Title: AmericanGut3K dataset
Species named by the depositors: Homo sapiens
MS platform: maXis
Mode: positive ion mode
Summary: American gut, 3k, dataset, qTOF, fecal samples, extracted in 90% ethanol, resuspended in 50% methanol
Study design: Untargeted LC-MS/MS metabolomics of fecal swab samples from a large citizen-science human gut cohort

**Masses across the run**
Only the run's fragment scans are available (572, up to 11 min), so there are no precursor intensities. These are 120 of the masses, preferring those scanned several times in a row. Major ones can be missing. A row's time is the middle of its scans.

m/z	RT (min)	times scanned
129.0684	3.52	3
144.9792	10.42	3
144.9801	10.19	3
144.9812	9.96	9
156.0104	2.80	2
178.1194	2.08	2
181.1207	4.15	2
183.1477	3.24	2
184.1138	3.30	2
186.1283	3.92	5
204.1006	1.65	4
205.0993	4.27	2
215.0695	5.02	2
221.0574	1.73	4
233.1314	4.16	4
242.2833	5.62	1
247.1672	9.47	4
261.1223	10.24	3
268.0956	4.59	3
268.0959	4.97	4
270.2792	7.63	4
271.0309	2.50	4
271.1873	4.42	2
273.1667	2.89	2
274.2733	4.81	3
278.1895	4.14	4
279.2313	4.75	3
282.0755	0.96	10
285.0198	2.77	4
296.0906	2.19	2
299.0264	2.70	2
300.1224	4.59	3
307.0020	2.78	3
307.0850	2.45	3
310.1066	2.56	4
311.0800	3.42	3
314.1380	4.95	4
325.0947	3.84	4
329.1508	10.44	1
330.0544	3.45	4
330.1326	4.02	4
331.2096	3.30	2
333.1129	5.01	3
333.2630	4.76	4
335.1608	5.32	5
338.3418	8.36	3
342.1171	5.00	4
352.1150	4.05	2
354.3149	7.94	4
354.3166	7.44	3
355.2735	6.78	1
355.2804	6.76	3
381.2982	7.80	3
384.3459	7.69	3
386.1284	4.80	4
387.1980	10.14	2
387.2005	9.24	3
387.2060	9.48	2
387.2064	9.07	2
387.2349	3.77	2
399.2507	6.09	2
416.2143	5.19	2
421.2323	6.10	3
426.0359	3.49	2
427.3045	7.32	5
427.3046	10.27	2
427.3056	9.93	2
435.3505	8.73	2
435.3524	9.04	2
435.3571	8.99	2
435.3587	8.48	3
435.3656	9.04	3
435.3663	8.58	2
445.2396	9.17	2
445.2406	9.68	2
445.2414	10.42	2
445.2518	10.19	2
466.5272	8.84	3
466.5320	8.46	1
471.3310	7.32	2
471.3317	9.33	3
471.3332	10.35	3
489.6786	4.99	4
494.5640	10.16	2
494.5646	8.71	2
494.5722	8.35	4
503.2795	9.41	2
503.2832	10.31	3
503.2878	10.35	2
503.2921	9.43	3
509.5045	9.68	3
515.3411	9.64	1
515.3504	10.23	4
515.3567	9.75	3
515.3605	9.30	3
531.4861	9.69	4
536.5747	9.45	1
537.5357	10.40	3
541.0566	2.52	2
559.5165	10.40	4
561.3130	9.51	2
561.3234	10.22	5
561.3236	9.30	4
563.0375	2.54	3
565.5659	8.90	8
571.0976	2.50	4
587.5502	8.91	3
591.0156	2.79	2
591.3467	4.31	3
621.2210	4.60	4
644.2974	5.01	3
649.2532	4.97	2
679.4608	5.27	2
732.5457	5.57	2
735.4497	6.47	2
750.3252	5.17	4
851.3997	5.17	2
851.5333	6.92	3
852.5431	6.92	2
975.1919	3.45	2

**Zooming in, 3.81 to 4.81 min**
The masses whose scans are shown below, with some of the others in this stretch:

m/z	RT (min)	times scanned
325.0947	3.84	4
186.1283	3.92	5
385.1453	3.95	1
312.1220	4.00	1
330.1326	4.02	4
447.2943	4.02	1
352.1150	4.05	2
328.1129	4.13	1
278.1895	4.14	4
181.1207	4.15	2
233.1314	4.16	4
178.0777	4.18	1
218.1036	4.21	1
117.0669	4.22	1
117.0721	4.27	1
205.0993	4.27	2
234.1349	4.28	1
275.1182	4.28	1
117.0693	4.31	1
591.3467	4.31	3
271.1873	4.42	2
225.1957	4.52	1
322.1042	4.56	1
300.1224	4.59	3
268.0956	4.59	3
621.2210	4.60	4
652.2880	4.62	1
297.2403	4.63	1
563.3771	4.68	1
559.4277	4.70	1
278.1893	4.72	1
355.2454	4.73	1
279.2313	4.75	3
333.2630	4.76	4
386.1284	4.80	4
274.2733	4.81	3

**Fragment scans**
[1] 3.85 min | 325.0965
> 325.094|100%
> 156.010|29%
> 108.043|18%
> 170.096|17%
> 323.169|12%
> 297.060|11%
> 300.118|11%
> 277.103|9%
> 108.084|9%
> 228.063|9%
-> Best ion formula, uncertain: C13H17N4O4S+. A better scan would help confirm this.

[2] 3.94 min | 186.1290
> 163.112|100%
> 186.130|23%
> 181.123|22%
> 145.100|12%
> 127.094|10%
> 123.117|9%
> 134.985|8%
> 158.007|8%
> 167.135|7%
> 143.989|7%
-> Formula: undetermined. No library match.

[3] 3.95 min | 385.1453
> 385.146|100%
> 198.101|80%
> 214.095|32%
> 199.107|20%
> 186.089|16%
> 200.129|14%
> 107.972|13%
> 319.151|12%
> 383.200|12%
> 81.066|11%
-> Best ion formula, uncertain: C18H21N6O2S+. A better scan would help confirm this.

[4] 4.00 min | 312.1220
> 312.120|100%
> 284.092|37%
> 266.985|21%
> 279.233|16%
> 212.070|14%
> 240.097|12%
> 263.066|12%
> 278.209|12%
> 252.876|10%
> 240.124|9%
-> Best ion formula, uncertain: C18H18NO4+. A better scan would help confirm this.

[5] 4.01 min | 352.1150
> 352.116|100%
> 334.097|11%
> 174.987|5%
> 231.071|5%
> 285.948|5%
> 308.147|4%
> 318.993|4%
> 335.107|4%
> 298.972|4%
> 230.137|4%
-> Best ion formula, uncertain: C18H19NNaO5+. This ion alone may not settle the call.

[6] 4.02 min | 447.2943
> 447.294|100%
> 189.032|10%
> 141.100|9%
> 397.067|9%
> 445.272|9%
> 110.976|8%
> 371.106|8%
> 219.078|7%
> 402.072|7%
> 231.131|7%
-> Best ion formula, uncertain: C21H44NaO8+. This ion alone may not settle the call.

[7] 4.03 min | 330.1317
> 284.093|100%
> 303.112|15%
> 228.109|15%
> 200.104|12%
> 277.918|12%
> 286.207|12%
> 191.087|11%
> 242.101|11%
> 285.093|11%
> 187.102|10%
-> Ion C18H20NO5+, likely [M+H]+ of C18H19NO5; structure open. A better scan would help confirm this. Estimated probability 0.74.
Fragment ions: 284.093 = C16H14NO4+; 242.101 = C11H16NO5+

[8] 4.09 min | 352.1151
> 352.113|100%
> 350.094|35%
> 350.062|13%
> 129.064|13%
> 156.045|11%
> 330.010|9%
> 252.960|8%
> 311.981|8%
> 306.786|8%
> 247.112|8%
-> Appears at about the same time as scan 7, and together they fit one molecule, C18H19NO5, as [M+H]+ there and [M+Na]+ here. The ion is then C18H19NNaO5+.

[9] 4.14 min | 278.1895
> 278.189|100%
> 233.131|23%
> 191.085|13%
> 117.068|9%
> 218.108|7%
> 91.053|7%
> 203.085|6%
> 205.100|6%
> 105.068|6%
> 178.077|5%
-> Best ion formula, uncertain: C20H24N+. A better scan would help confirm this. Estimated probability 0.82.
Fragment ions: 278.189 = C20H24N+ (precursor); 233.131 = C18H17+; 218.108 = C17H14+•; 205.100 = C16H13+; 191.085 = C15H11+; 178.077 = C14H10+•

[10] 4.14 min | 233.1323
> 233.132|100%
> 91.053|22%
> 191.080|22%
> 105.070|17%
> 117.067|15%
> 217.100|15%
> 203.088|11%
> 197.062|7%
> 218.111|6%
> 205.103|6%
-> The ion is C18H17+. A better scan would help confirm this.

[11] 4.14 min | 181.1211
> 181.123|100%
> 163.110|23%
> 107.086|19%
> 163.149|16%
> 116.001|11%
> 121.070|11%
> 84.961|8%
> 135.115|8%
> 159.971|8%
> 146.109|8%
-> The ion is C11H17O2+. A better scan would help confirm this.

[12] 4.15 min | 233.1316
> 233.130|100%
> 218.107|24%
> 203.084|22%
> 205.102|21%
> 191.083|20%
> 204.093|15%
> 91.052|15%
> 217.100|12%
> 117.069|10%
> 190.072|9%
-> Neutral losses: C3H6 to 191.083. Formula: undetermined. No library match.

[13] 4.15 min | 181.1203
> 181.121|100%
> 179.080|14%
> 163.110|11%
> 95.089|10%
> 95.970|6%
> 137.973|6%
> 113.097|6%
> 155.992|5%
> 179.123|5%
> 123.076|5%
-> Best ion formula, uncertain: C9H18NaO2+. A better scan would help confirm this.

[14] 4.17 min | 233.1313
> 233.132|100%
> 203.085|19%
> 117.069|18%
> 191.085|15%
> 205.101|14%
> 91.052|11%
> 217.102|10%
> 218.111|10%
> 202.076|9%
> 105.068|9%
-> The ion is C18H17+. A better scan would help confirm this. Estimated probability 0.97.
Fragment ions: 233.132 = C18H17+ (precursor); 205.101 = C16H13+; 203.085 = C16H11+; 191.085 = C15H11+; 117.069 = C9H9+

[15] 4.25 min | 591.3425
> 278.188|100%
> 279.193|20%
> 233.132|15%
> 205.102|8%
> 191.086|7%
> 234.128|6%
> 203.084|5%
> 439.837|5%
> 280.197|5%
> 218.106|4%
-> Best ion formula, uncertain: C38H48NaO4+. A better scan would help confirm this. Estimated probability 0.54.
Fragment ions: 278.188 = C17H26O3+•; 233.132 = C18H17+; 203.084 = C16H11+; 191.086 = C15H11+
Structure candidates for C19H24O2 [2M+Na]+, most likely first: Androsta-1,4-Dien-3,17-Dione, CC12C=CC(=O)C=C1CCC1C2CCC2(C)C(=O)CCC12, p=0.14; CC12CCC3C(CCC4=CC(=O)CCC43C)C1=CC(=O)C2, p=0.05; none of these, p=0.81

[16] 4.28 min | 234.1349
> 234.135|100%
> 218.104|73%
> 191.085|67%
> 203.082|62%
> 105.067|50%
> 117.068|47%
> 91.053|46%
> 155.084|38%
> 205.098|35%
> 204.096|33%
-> Best ion formula, uncertain: C18H17+. What was isolated is the M+1 isotope of that ion.

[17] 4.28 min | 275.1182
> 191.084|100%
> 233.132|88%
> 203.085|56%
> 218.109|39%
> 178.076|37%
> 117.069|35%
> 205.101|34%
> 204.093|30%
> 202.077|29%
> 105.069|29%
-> Best ion formula, uncertain: C18H15N2O+. Estimated probability 0.50.
Fragment ions: 218.109 = C17H14+•; 205.101 = C16H13+; 204.093 = C16H12+•; 203.085 = C16H11+; 202.077 = C16H10+•; 191.084 = C15H11+; 178.076 = C14H10+•; 117.069 = C9H9+; 105.069 = C8H9+

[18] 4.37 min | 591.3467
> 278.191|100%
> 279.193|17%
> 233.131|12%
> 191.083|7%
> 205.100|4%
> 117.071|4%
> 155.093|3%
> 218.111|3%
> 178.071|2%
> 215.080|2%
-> Best ion formula, uncertain: C38H48NaO4+. A better scan would help confirm this. Some main peaks are unassigned, so the spectrum may be mixed.

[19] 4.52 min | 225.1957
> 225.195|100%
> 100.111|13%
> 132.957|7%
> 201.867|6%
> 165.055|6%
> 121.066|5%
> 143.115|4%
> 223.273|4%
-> The ion is C13H25N2O+. A better scan would help confirm this.

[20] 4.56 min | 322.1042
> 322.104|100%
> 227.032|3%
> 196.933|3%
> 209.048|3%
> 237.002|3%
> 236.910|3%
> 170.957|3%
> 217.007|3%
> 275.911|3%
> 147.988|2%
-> The ion is C17H17NNaO4+. This ion alone may not settle the call.

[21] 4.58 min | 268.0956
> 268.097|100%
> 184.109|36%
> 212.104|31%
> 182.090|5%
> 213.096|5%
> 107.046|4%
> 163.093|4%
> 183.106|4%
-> Best ion formula, uncertain: C16H14NO3+. A better scan would help confirm this.

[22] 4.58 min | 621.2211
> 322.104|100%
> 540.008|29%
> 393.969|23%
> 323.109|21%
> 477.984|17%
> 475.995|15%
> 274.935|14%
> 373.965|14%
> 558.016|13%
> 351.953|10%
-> Best ion formula, uncertain: C34H34N2NaO8+. A better scan would help confirm this.

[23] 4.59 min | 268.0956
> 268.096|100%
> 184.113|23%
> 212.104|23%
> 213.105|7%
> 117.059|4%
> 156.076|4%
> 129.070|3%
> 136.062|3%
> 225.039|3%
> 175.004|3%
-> Best ion formula, uncertain: C16H14NO3+. A better scan would help confirm this.

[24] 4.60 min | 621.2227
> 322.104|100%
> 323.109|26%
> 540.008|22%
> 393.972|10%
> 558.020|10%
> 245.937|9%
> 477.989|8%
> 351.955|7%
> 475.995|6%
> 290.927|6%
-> Best ion formula, uncertain: C34H34N2NaO8+. A better scan would help confirm this. Estimated probability 0.80.
Fragment ions: 322.104 = C17H17NNaO4+

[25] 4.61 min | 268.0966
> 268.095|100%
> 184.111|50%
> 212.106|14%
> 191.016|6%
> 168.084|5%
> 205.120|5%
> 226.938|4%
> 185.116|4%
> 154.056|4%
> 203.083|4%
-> Best ion formula, uncertain: C16H14NO3+. Estimated probability 0.83.
Fragment ions: 268.095 = C16H14NO3+ (precursor); 212.106 = C14H14NO+; 184.111 = C13H14N+

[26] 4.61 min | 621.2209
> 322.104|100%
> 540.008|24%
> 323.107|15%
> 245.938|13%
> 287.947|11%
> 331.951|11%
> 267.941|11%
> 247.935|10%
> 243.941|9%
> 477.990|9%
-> Best ion formula, uncertain: C34H34N2NaO8+. A better scan would help confirm this. Estimated probability 0.80.
Fragment ions: 322.104 = C17H17NNaO4+

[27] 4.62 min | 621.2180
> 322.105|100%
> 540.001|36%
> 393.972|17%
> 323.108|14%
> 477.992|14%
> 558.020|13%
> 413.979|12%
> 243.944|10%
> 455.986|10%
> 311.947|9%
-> Best ion formula, uncertain: C34H34N2NaO8+. A better scan would help confirm this. Estimated probability 0.79.

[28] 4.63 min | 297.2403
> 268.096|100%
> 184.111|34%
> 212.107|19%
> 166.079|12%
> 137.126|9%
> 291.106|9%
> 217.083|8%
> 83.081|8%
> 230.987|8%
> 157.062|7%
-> Best ion formula, uncertain: C18H33O3+. A better scan would help confirm this. Some main peaks are unassigned, so the spectrum may be mixed.

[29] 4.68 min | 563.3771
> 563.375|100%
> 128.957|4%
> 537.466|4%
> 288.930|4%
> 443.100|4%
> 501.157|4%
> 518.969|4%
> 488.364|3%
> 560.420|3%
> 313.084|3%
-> Best ion formula, uncertain: C27H56NaO10+. This ion alone may not settle the call.

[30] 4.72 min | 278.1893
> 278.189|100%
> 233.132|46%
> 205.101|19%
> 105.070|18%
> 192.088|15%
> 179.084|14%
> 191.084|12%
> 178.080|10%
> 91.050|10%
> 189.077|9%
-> The ion is C20H24N+.

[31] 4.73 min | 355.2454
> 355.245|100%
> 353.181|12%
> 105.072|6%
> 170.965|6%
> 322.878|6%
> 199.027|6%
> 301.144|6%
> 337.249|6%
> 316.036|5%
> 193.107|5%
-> The ion is C18H36NaO5+. This ion alone may not settle the call.

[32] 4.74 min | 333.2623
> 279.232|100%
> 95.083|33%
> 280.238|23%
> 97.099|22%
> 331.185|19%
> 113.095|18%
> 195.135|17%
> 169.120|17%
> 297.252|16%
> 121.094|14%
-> Best ion formula, uncertain: C18H37O5+. A better scan would help confirm this. Some main peaks are unassigned, so the spectrum may be mixed.

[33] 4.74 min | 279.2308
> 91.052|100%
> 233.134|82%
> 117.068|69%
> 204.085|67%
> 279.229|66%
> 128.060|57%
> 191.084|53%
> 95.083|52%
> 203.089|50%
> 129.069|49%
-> Best ion formula, uncertain: C18H31O2+. A better scan would help confirm this. Some main peaks are unassigned, so the spectrum may be mixed.

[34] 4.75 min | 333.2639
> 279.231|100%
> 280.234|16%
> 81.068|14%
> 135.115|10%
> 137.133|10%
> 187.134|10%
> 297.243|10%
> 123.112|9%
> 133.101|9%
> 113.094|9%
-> Ion C18H37O5+, likely [M+H]+ of C18H36O5; structure open. A better scan would help confirm this. Estimated probability 0.76.
Fragment ions: 297.243 = C18H33O3+; 279.231 = C18H31O2+; 137.133 = C10H17+; 133.101 = C10H13+

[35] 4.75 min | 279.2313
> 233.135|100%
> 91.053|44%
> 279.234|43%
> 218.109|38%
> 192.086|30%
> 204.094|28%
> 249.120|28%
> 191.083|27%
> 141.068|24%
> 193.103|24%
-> Best ion formula, uncertain: C18H31O2+. Some main peaks are unassigned, so the spectrum may be mixed.

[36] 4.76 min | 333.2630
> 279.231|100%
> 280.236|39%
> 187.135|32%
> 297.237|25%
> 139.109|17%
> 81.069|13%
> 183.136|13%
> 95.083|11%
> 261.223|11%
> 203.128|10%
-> Ion C18H37O5+, likely [M+H]+ of C18H36O5; structure open.

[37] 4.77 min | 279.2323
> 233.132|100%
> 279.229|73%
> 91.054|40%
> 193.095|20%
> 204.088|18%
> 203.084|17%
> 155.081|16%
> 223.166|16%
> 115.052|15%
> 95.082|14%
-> Fragments with one fitting formula: 91.054 C7H7+. Possible markers: 91.054 (benzyl or tropylium). Formula: undetermined. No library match.

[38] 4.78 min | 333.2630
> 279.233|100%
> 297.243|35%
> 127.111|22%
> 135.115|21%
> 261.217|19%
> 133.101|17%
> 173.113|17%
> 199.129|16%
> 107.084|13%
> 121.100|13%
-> Ion C18H37O5+, likely [M+H]+ of C18H36O5; structure open. Estimated probability 0.79.
Fragment ions: 297.243 = C18H33O3+; 279.233 = C18H31O2+; 133.101 = C10H13+; 127.111 = C8H15O+; 107.084 = C8H11+

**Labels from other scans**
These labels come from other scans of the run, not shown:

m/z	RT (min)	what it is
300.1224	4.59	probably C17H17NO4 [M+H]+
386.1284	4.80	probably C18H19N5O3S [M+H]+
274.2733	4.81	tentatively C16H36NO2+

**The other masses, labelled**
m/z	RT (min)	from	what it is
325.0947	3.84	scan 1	tentatively C13H17N4O4S+
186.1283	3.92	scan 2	unknown
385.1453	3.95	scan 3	tentatively C18H21N6O2S+
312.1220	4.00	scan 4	tentatively C18H18NO4+
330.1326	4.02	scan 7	probably C18H19NO5 [M+H]+
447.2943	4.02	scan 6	tentatively C21H44NaO8+
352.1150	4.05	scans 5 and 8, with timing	probably [M+Na]+ of the molecule that gives 330.1326 (C18H19NO5)
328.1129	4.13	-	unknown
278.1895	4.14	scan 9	tentatively C20H24N+
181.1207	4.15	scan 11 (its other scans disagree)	probably C11H17O2+
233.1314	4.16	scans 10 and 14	probably C18H17+
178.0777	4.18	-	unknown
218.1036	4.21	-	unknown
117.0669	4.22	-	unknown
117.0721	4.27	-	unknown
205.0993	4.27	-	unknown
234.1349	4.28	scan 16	perhaps an isotope peak of C18H17+
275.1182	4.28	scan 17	tentatively C18H15N2O+
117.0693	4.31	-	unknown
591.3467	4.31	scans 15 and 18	tentatively C38H48NaO4+
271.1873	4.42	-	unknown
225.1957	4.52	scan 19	probably C13H25N2O+
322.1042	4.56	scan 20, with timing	probably [M+Na]+ of the molecule that gives 300.1224 (C17H17NO4)
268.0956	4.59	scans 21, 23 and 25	tentatively C16H14NO3+
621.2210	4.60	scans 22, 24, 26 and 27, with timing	probably [2M+Na]+ of the molecule that gives 300.1224 (C17H17NO4)
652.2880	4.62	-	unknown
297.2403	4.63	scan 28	tentatively C18H33O3+ (the spectrum may be mixed)
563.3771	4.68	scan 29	tentatively C27H56NaO10+
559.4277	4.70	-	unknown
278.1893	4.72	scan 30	probably C20H24N+
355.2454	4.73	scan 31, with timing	probably [M+Na]+ of the molecule that gives 333.2630 (C18H36O5)
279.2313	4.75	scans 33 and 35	tentatively C18H31O2+ (the spectrum may be mixed)
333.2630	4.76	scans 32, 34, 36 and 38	probably C18H36O5 [M+H]+

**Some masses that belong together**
- At 4.02 min, 2 masses probably come from one molecule, C18H19NO5: 330.1326 [M+H]+ and 352.1150 [M+Na]+.
- At 4.59 min, 3 masses probably come from one molecule, C17H17NO4: 300.1224 [M+H]+, 322.1042 [M+Na]+ and 621.2210 [2M+Na]+.
- At 4.76 min, 2 masses probably come from one molecule, C18H36O5: 333.2630 [M+H]+ and 355.2454 [M+Na]+.